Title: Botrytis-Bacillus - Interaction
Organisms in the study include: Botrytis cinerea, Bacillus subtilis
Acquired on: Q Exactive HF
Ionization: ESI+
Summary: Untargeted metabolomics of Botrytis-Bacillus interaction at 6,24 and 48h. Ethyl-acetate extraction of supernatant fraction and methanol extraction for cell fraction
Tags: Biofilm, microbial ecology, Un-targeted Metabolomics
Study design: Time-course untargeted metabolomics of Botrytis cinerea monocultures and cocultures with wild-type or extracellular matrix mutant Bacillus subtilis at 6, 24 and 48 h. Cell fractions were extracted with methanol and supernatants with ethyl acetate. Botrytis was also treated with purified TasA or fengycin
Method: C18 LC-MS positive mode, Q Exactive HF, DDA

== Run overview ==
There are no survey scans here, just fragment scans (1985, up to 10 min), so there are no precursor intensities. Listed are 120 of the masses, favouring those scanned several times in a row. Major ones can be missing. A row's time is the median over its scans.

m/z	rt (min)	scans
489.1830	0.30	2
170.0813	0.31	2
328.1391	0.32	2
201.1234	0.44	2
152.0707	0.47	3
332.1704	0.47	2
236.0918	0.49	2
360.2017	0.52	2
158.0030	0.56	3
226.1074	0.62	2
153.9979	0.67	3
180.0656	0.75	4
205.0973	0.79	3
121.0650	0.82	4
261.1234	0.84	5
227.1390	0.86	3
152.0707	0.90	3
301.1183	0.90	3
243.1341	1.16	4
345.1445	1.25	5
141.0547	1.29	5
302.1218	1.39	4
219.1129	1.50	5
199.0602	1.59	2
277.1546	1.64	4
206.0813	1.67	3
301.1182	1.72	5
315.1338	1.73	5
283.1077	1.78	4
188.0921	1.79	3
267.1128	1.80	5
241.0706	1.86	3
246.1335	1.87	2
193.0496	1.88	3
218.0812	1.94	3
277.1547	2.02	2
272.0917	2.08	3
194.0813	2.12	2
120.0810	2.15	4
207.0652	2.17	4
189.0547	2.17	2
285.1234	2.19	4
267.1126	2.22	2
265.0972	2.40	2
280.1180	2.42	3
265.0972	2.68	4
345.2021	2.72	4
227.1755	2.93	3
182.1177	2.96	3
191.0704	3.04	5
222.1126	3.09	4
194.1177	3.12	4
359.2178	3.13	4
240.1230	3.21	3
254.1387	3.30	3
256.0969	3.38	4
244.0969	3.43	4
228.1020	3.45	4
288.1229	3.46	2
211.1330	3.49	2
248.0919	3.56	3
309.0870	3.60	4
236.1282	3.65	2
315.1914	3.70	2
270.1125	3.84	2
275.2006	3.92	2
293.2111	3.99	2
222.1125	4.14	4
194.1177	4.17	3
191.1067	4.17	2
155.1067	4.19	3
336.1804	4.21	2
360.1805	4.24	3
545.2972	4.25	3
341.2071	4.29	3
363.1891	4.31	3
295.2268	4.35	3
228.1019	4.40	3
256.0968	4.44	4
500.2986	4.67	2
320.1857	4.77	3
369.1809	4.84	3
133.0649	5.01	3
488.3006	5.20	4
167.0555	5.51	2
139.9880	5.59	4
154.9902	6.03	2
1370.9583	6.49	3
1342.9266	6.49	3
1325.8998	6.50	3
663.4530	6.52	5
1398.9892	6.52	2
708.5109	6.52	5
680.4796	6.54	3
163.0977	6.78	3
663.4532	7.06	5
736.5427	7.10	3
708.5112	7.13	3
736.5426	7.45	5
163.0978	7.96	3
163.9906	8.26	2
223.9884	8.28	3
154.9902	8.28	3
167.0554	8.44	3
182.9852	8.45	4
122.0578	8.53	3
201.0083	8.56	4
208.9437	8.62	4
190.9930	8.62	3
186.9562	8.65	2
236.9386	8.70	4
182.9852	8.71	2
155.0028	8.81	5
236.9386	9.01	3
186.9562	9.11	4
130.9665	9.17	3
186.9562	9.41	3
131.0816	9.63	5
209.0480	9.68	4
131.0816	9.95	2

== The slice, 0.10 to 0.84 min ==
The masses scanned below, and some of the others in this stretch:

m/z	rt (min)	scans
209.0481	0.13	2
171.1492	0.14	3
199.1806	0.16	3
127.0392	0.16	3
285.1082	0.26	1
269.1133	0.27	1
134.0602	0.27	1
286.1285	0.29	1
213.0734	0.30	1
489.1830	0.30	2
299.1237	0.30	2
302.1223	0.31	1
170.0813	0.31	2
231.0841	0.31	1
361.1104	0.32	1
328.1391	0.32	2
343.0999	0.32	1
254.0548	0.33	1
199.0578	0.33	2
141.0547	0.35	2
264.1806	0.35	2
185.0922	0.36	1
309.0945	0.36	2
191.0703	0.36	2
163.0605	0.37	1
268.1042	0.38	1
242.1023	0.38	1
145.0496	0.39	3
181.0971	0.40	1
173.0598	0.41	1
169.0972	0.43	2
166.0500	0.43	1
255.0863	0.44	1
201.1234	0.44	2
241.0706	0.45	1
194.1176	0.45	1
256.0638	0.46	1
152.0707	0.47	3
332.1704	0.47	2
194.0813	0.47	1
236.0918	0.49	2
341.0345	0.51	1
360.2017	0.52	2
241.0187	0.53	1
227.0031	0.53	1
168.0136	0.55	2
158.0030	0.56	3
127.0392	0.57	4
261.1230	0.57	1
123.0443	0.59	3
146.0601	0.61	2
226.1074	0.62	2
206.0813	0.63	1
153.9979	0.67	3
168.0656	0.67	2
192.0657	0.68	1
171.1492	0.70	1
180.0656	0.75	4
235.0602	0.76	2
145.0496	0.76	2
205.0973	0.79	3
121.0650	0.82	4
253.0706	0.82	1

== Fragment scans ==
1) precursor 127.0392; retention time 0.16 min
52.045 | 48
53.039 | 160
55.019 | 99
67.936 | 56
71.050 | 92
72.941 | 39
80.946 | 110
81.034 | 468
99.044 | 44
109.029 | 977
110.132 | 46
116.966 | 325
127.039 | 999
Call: Ion formula C6H7O3+; adduct and structure open. Estimated probability 1.00.
Peak formulas, by exact mass:
  53.039 = C4H5+ (loss of C2H2O3)
  55.019 = C3H3O+ (loss of C3H4O2)
  71.050 = C4H7O+ (loss of C2O2)
  81.034 = C5H5O+ (loss of CH2O2)
  99.044 = C5H7O2+ (loss of CO)
  109.029 = C6H5O2+ (loss of H2O)
  127.039 = precursor

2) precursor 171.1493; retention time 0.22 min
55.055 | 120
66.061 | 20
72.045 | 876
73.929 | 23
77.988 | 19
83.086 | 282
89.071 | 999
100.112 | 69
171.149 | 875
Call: C9H19N2O+; most likely C9H18N2O as [M+H]+. No structure assigned. Estimated probability 0.90.
Possible structures for C9H18N2O [M+H]+ (probability):
  3-Cyclohexyl-1,1-dimethylurea, CN(C)C(=O)NC1CCCCC1 (28%)
  something else (72%)
Peak formulas, by exact mass:
  55.055 = C4H7+
  72.045 = C3H6NO+ (loss of C6H13N)
  83.086 = C6H11+ (loss of C3H8N2O)
  89.071 = C3H9N2O+ (loss of C6H10)
  100.112 = C6H14N+ (loss of C3H5NO)
  171.149 = precursor

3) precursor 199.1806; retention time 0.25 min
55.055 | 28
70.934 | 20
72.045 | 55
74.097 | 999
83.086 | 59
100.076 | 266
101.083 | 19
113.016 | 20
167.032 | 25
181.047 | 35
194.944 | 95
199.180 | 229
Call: C11H23N2O+; most likely C11H22N2O as [M+H]+. No structure assigned. Estimated probability 0.95. Likely class: Organic carbonic acids and derivatives.
Possible structures for C11H22N2O [M+H]+ (probability):
  3-cyclohexyl-1,1-diethylurea, CCN(CC)C(=O)NC1CCCCC1 (20%)
  something else (80%)
Peak formulas, by exact mass:
  72.045 = C3H6NO+
  74.097 = C4H12N+
  83.086 = C6H11+
  100.076 = C5H10NO+ (loss of C6H13N)
  199.180 = precursor

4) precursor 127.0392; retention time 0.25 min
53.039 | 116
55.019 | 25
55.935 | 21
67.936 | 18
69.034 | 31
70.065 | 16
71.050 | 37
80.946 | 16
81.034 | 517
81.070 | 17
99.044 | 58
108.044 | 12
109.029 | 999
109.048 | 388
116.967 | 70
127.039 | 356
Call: Ion formula C6H7O3+; adduct and structure open. Estimated probability 1.00.
Peak formulas, by exact mass:
  53.039 = C4H5+ (loss of C2H2O3)
  81.034 = C5H5O+ (loss of CH2O2)
  99.044 = C5H7O2+ (loss of CO)
  109.029 = C6H5O2+ (loss of H2O)
  127.039 = precursor

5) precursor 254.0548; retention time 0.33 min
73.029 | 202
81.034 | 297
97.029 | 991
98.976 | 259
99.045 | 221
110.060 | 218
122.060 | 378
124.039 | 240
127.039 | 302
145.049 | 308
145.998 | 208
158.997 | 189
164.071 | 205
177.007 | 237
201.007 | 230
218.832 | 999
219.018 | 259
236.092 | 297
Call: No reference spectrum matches. Formula: undetermined. Losses from the precursor: H2O + NH3 to 219.018. Low-mass fragments fit 124.039 C6H6NO2+, 122.060 C7H8NO+, 99.045 C5H7O2+, 97.029 C5H5O2+, 81.034 C5H5O+, 73.029 C3H5O2+.

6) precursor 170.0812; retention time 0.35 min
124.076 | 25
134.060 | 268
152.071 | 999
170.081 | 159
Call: pyridoxine, Cc1ncc(CO)c(CO)c1O; C8H11NO3, [M+H]+. No standard was run. Estimated probability 0.91. Likely class: Pyridines and derivatives.
Possible structures for C8H11NO3 [M+H]+ (probability):
  pyridoxine, Cc1ncc(CO)c(CO)c1O (91%)
  something else (9%)
Peak formulas, by exact mass:
  134.060 = C8H8NO+ (loss of 2 H2O)
  152.071 = C8H10NO2+ (loss of H2O)
  170.081 = precursor

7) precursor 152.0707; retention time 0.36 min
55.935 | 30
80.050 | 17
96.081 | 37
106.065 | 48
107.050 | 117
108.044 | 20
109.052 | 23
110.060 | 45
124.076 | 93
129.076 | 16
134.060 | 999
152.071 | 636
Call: Ion formula C8H10NO2+; adduct and structure open. Estimated probability 1.00.
Peak formulas, by exact mass:
  106.065 = C7H8N+ (loss of CH2O2)
  107.050 = C7H7O+ (loss of CH3NO)
  110.060 = C6H8NO+ (loss of C2H2O)
  124.076 = C7H10NO+ (loss of CO)
  134.060 = C8H8NO+ (loss of H2O)
  152.071 = precursor

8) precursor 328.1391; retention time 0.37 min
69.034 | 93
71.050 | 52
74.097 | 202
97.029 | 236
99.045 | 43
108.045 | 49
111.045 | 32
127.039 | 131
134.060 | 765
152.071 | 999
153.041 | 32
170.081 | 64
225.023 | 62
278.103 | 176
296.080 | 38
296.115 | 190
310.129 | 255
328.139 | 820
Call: Ion formula C15H22NO7+; adduct and structure open. Estimated probability 1.00.
Peak formulas, by exact mass:
  69.034 = C4H5O+
  71.050 = C4H7O+
  74.097 = C4H12N+
  97.029 = C5H5O2+
  99.045 = C5H7O2+
  108.045 = C6H6NO+
  127.039 = C6H7O3+
  134.060 = C8H8NO+
  152.071 = C8H10NO2+
  170.081 = C8H12NO3+
  278.103 = C14H16NO5+
  310.129 = C15H20NO6+ (loss of H2O)
  328.139 = precursor

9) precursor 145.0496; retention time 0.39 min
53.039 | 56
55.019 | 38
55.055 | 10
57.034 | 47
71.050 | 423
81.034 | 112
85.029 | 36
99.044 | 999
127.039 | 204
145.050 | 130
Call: Ion formula C6H9O4+; adduct and structure open. Possibly formed in the source. Estimated probability 1.00.
Peak formulas, by exact mass:
  53.039 = C4H5+ (loss of C2H4O4)
  57.034 = C3H5O+ (loss of C3H4O3)
  71.050 = C4H7O+ (loss of C2H2O3)
  81.034 = C5H5O+ (loss of CH2O2 + H2O)
  99.044 = C5H7O2+ (loss of CH2O2)
  127.039 = C6H7O3+ (loss of H2O)
  145.050 = precursor

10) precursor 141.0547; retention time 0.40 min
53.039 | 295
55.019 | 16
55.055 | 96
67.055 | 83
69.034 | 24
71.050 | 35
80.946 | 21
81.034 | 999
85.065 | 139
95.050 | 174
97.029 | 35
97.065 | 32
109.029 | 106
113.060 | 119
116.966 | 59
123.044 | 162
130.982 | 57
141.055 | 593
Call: C7H9O3+; most likely C7H8O3 as [M+H]+. No structure assigned. Estimated probability 0.73.
Possible structures for C7H8O3 [M+H]+ (probability):
  COCc1ccc(C=O)o1 (10%)
  4-methoxycyclohex-4-ene-1,2-dione, COC1=CCC(=O)C(=O)C1 (4%)
  4-methoxycyclohex-4-ene-1,3-dione, COC1=CCC(=O)CC1=O (3%)
  something else (83%)
Peak formulas, by exact mass:
  53.039 = C4H5+ (loss of C3H4O3)
  55.055 = C4H7+ (loss of C3H2O3)
  67.055 = C5H7+ (loss of C2H2O3)
  81.034 = C5H5O+ (loss of C2H4O2)
  85.065 = C5H9O+ (loss of C2O2)
  95.050 = C6H7O+ (loss of CH2O2)
  109.029 = C6H5O2+ (loss of CH4O)
  113.060 = C6H9O2+ (loss of CO)
  123.044 = C7H7O2+ (loss of H2O)
  141.055 = precursor

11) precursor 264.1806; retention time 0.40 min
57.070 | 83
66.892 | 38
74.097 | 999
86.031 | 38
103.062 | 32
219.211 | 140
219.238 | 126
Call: Ion formula C12H26NO5+; adduct and structure open. Estimated probability 0.91.
Peak formulas, by exact mass:
  57.070 = C4H9+
  74.097 = C4H12N+

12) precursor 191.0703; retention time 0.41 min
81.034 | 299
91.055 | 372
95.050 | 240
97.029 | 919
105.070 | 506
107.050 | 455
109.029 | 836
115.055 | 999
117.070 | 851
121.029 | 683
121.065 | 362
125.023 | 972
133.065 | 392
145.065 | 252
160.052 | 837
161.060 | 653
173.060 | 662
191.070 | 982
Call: Ion formula C11H11O3+; adduct and structure open. Estimated probability 1.00.
Peak formulas, by exact mass:
  81.034 = C5H5O+
  91.055 = C7H7+
  95.050 = C6H7O+ (loss of C5H4O2)
  97.029 = C5H5O2+ (loss of C6H6O)
  105.070 = C8H9+ (loss of C3H2O3)
  107.050 = C7H7O+ (loss of C4H4O2)
  109.029 = C6H5O2+ (loss of C5H6O)
  115.055 = C9H7+ (loss of C2H4O3)
  117.070 = C9H9+ (loss of C2H2O3)
  121.029 = C7H5O2+ (loss of C4H6O)
  121.065 = C8H9O+ (loss of C3H2O2)
  125.023 = C6H5O3+ (loss of C5H6)
  133.065 = C9H9O+ (loss of C2H2O2)
  145.065 = C10H9O+ (loss of CH2O2)
  160.052 = C10H8O2+•
  161.060 = C10H9O2+ (loss of CH2O)
  173.060 = C11H9O2+ (loss of H2O)
  191.070 = precursor

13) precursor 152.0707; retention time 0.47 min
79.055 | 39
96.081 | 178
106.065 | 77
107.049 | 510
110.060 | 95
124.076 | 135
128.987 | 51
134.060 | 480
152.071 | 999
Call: Ion formula C8H10NO2+; adduct and structure open. Estimated probability 1.00.
Possible structures for C8H9NO2 [M+H]+ (probability):
  Acetaminophen, CC(=O)Nc1ccc(O)cc1 (21%)
  Mandelamide, NC(=O)C(O)c1ccccc1 (6%)
  4-Hydroxyphenylacetamide, NC(=O)Cc1ccc(O)cc1 (4%)
  something else (69%)
Peak formulas, by exact mass:
  79.055 = C6H7+ (loss of C2H3NO2)
  96.081 = C6H10N+ (loss of C2O2)
  106.065 = C7H8N+ (loss of CH2O2)
  107.049 = C7H7O+ (loss of CH3NO)
  110.060 = C6H8NO+ (loss of C2H2O)
  124.076 = C7H10NO+ (loss of CO)
  134.060 = C8H8NO+ (loss of H2O)
  152.071 = precursor

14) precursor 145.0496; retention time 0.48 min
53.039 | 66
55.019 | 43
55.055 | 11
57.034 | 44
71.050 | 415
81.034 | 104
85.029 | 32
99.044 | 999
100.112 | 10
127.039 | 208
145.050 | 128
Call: Ion formula C6H9O4+; adduct and structure open. Possibly formed in the source. Estimated probability 1.00.
Peak formulas, by exact mass:
  53.039 = C4H5+ (loss of C2H4O4)
  55.019 = C3H3O+ (loss of C3H6O3)
  57.034 = C3H5O+ (loss of C3H4O3)
  71.050 = C4H7O+ (loss of C2H2O3)
  81.034 = C5H5O+ (loss of CH2O2 + H2O)
  99.044 = C5H7O2+ (loss of CH2O2)
  127.039 = C6H7O3+ (loss of H2O)
  145.050 = precursor

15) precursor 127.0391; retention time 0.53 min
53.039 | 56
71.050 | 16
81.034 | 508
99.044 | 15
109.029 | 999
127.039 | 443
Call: Ion formula C6H7O3+; adduct and structure open. Estimated probability 1.00.
Peak formulas, by exact mass:
  53.039 = C4H5+ (loss of C2H2O3)
  81.034 = C5H5O+ (loss of CH2O2)
  109.029 = C6H5O2+ (loss of H2O)
  127.039 = precursor

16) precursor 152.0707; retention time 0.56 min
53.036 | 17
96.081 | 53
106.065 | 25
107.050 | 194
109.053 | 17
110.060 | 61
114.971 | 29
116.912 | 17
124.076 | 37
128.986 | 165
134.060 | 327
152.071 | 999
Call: Ion formula C8H10NO2+; adduct and structure open. Possibly formed in the source. Estimated probability 1.00.
Peak formulas, by exact mass:
  96.081 = C6H10N+ (loss of C2O2)
  106.065 = C7H8N+ (loss of CH2O2)
  107.050 = C7H7O+ (loss of CH3NO)
  110.060 = C6H8NO+ (loss of C2H2O)
  124.076 = C7H10NO+ (loss of CO)
  134.060 = C8H8NO+ (loss of H2O)
  152.071 = precursor

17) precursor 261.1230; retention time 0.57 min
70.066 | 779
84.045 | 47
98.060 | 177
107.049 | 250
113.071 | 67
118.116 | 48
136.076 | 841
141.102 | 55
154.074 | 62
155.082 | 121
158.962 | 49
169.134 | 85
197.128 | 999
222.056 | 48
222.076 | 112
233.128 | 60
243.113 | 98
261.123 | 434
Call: [M+H]+ of C14H16N2O3. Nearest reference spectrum cyclo(tyrosyl-prolyl), O=C1C(Cc2ccc(O)cc2)N=C(O)C2CCCN12; the fit is partial, so an isomer is as likely. Compound class: Organic acids and derivatives / Carboxylic acids and derivatives.
Peak formulas, by exact mass:
  70.066 = C4H8N+
  84.045 = C4H6NO+
  107.049 = C7H7O+
  136.076 = C8H10NO+
  141.102 = C7H13N2O+
  155.082 = C7H11N2O2+
  261.123 = precursor

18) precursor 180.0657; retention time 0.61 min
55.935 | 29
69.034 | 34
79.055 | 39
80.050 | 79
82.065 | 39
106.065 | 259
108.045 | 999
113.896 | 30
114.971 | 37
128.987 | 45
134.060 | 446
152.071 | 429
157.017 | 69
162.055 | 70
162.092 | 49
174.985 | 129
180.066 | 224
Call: Ion formula C9H10NO3+; adduct and structure open. Estimated probability 1.00.
Possible structures (probability):
  2-[2-formyl-5-(hydroxymethyl)pyrrol-1-yl]propanoic acid, CC(C(=O)O)n1c(C=O)ccc1CO as [M+H-H2O]+ (in silico) (17%)
  CC1C(=O)OCc2ccc(C=O)n21 as [M+H]+ (4%)
  something else (79%)
Peak formulas, by exact mass:
  80.050 = C5H6N+
  106.065 = C7H8N+ (loss of C2H2O3)
  108.045 = C6H6NO+ (loss of C3H4O2)
  134.060 = C8H8NO+ (loss of CH2O2)
  152.071 = C8H10NO2+ (loss of CO)
  162.055 = C9H8NO2+ (loss of H2O)
  180.066 = precursor

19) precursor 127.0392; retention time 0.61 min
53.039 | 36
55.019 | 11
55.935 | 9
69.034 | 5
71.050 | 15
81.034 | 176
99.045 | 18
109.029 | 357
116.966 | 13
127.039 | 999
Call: Ion formula C6H7O3+; adduct and structure open. Estimated probability 1.00.
Peak formulas, by exact mass:
  53.039 = C4H5+ (loss of C2H2O3)
  71.050 = C4H7O+ (loss of C2O2)
  81.034 = C5H5O+ (loss of CH2O2)
  99.045 = C5H7O2+ (loss of CO)
  109.029 = C6H5O2+ (loss of H2O)
  127.039 = precursor

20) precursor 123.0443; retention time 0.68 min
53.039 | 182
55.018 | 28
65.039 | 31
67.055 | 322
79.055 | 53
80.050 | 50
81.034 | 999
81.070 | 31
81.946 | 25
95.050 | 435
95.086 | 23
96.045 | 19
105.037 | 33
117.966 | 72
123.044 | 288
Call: Ion formula C7H7O2+; adduct and structure open. Estimated probability 1.00.
Peak formulas, by exact mass:
  53.039 = C4H5+ (loss of C3H2O2)
  67.055 = C5H7+ (loss of C2O2)
  79.055 = C6H7+ (loss of CO2)
  81.034 = C5H5O+ (loss of C2H2O)
  95.050 = C6H7O+ (loss of CO)
  123.044 = precursor

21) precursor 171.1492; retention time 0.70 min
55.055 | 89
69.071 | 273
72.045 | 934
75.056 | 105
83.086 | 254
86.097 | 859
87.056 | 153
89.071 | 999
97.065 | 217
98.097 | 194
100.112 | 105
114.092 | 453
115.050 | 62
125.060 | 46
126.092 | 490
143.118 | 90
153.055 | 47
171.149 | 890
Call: C9H19N2O+; most likely C9H18N2O as [M+H]+. No structure assigned. Estimated probability 0.91.
Possible structures for C9H18N2O [M+H]+ (probability):
  3-Cyclohexyl-1,1-dimethylurea, CN(C)C(=O)NC1CCCCC1 (36%)
  something else (64%)
Peak formulas, by exact mass:
  55.055 = C4H7+
  69.071 = C5H9+
  72.045 = C3H6NO+ (loss of C6H13N)
  75.056 = C2H7N2O+ (loss of C7H12)
  83.086 = C6H11+ (loss of C3H8N2O)
  86.097 = C5H12N+ (loss of C4H7NO)
  87.056 = C3H7N2O+ (loss of C6H12)
  89.071 = C3H9N2O+ (loss of C6H10)
  97.065 = C6H9O+ (loss of C3H10N2)
  98.097 = C6H12N+ (loss of C3H7NO)
  100.112 = C6H14N+ (loss of C3H5NO)
  114.092 = C6H12NO+ (loss of C3H7N)
  126.092 = C7H12NO+ (loss of C2H7N)
  143.118 = C7H15N2O+ (loss of C2H4)
  171.149 = precursor

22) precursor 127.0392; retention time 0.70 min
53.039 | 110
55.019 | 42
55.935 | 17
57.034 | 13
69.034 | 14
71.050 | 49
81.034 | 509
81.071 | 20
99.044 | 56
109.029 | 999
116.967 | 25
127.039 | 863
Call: Ion formula C6H7O3+; adduct and structure open. Estimated probability 1.00.
Peak formulas, by exact mass:
  53.039 = C4H5+ (loss of C2H2O3)
  55.019 = C3H3O+ (loss of C3H4O2)
  71.050 = C4H7O+ (loss of C2O2)
  81.034 = C5H5O+ (loss of CH2O2)
  99.044 = C5H7O2+ (loss of CO)
  109.029 = C6H5O2+ (loss of H2O)
  127.039 = precursor

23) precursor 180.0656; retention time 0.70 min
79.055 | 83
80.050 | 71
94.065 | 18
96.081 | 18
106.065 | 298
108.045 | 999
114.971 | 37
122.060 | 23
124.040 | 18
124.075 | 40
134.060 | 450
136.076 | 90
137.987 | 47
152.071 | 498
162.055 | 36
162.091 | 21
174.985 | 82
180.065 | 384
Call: Ion formula C9H10NO3+; adduct and structure open. Estimated probability 1.00.
Possible structures (probability):
  2-[2-formyl-5-(hydroxymethyl)pyrrol-1-yl]propanoic acid, CC(C(=O)O)n1c(C=O)ccc1CO as [M+H-H2O]+ (in silico) (17%)
  CC1C(=O)OCc2ccc(C=O)n21 as [M+H]+ (4%)
  something else (79%)
Peak formulas, by exact mass:
  79.055 = C6H7+
  80.050 = C5H6N+
  106.065 = C7H8N+ (loss of C2H2O3)
  108.045 = C6H6NO+ (loss of C3H4O2)
  134.060 = C8H8NO+ (loss of CH2O2)
  136.076 = C8H10NO+ (loss of CO2)
  152.071 = C8H10NO2+ (loss of CO)
  180.065 = precursor

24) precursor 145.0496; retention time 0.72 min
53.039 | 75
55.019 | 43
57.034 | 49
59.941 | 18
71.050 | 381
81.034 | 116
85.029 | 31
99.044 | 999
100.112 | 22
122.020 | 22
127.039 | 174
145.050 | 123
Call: Ion formula C6H9O4+; adduct and structure open. Possibly formed in the source. Estimated probability 1.00.
Peak formulas, by exact mass:
  53.039 = C4H5+ (loss of C2H4O4)
  55.019 = C3H3O+ (loss of C3H6O3)
  57.034 = C3H5O+ (loss of C3H4O3)
  71.050 = C4H7O+ (loss of C2H2O3)
  81.034 = C5H5O+ (loss of CH2O2 + H2O)
  99.044 = C5H7O2+ (loss of CH2O2)
  127.039 = C6H7O3+ (loss of H2O)
  145.050 = precursor

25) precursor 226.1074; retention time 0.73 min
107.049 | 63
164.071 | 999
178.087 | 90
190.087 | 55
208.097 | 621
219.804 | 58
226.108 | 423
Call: C11H16NO4+; most likely C11H15NO4 as [M+H]+. No structure assigned. Estimated probability 0.97.
Peak formulas, by exact mass:
  107.049 = C7H7O+
  164.071 = C9H10NO2+ (loss of C2H6O2)
  178.087 = C10H12NO2+ (loss of CH4O2)
  190.087 = C11H12NO2+ (loss of 2 H2O)
  208.097 = C11H14NO3+ (loss of H2O)
  226.108 = precursor

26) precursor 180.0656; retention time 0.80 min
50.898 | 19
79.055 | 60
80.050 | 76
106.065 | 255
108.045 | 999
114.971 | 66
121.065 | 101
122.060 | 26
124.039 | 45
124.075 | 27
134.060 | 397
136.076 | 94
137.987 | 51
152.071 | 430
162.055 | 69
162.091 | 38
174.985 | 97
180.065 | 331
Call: Ion formula C9H10NO3+; adduct and structure open. Estimated probability 1.00.
Possible structures (probability):
  2-[2-formyl-5-(hydroxymethyl)pyrrol-1-yl]propanoic acid, CC(C(=O)O)n1c(C=O)ccc1CO as [M+H-H2O]+ (in silico) (17%)
  CC1C(=O)OCc2ccc(C=O)n21 as [M+H]+ (4%)
  something else (79%)
Peak formulas, by exact mass:
  79.055 = C6H7+
  80.050 = C5H6N+
  106.065 = C7H8N+ (loss of C2H2O3)
  108.045 = C6H6NO+ (loss of C3H4O2)
  121.065 = C8H9O+ (loss of CHNO2)
  124.039 = C6H6NO2+ (loss of C3H4O)
  134.060 = C8H8NO+ (loss of CH2O2)
  136.076 = C8H10NO+ (loss of CO2)
  152.071 = C8H10NO2+ (loss of CO)
  162.055 = C9H8NO2+ (loss of H2O)
  180.065 = precursor

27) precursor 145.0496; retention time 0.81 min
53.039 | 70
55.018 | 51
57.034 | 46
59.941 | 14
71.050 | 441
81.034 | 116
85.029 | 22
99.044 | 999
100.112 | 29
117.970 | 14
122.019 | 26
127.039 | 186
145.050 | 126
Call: Ion formula C6H9O4+; adduct and structure open. Possibly formed in the source. Estimated probability 1.00.
Peak formulas, by exact mass:
  53.039 = C4H5+ (loss of C2H4O4)
  55.018 = C3H3O+ (loss of C3H6O3)
  57.034 = C3H5O+ (loss of C3H4O3)
  71.050 = C4H7O+ (loss of C2H2O3)
  81.034 = C5H5O+ (loss of CH2O2 + H2O)
  99.044 = C5H7O2+ (loss of CH2O2)
  127.039 = C6H7O3+ (loss of H2O)
  145.050 = precursor

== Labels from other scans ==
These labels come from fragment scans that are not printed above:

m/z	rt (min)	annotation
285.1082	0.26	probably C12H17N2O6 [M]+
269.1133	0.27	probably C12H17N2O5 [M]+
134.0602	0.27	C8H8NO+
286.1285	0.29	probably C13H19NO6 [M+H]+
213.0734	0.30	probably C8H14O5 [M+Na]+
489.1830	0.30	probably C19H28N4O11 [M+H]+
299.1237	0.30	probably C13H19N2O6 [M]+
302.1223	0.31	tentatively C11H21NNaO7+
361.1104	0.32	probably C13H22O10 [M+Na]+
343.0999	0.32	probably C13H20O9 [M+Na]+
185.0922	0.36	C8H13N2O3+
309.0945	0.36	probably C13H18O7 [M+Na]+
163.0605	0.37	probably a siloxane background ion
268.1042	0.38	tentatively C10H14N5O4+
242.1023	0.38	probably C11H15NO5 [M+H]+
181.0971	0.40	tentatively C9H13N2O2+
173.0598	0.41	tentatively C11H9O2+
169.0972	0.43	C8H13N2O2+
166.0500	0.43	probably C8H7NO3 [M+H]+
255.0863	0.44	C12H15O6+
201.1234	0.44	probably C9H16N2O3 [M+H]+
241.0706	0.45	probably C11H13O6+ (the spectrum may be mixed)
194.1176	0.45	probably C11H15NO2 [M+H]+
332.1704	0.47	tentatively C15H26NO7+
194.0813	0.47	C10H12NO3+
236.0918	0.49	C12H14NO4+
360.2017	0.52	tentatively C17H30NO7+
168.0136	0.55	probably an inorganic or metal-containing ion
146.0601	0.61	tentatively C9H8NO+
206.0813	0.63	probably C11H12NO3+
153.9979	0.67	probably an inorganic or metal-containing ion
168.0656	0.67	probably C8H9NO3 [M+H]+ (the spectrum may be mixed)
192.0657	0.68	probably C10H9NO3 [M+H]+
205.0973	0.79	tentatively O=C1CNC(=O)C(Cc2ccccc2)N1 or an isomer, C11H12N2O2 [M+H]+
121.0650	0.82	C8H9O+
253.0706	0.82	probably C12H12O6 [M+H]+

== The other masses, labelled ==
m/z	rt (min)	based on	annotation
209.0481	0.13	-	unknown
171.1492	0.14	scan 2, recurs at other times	probably C9H18N2O [M+H]+ (perhaps background, or a peak's tail)
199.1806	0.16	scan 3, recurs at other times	probably C11H22N2O [M+H]+ (perhaps background, or a peak's tail)
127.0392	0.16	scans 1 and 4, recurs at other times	C6H7O3+ (perhaps background, or a peak's tail)
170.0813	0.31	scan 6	pyridoxine, C8H11NO3 [M+H]+
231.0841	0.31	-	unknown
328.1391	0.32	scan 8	C15H22NO7+
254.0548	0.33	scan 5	unknown
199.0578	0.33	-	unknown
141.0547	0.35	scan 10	probably C7H8O3 [M+H]+
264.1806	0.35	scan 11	C12H26NO5+
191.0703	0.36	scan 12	C11H11O3+
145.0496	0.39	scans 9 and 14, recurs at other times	C6H9O4+ (perhaps background, or a peak's tail)
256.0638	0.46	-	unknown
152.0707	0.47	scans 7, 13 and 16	C8H10NO2+
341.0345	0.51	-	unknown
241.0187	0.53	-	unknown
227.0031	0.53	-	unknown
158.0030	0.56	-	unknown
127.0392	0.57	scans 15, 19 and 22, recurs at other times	C6H7O3+ (perhaps background, or a peak's tail)
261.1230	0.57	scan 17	tentatively cyclo(tyrosyl-prolyl) or an isomer, C14H16N2O3 [M+H]+
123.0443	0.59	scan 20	C7H7O2+
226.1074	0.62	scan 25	probably C11H15NO4 [M+H]+
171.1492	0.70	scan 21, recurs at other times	probably C9H18N2O [M+H]+ (perhaps background, or a peak's tail)
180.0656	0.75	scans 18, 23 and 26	C9H10NO3+
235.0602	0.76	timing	probably [M+H-H2O]+ of the molecule that gives 253.0706 (C12H12O6)
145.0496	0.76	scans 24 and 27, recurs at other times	C6H9O4+ (perhaps background, or a peak's tail)

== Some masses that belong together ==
- At 0.82 min, 2 masses probably come from one molecule, C12H12O6: 253.0706 [M+H]+ and 235.0602 [M+H-H2O]+.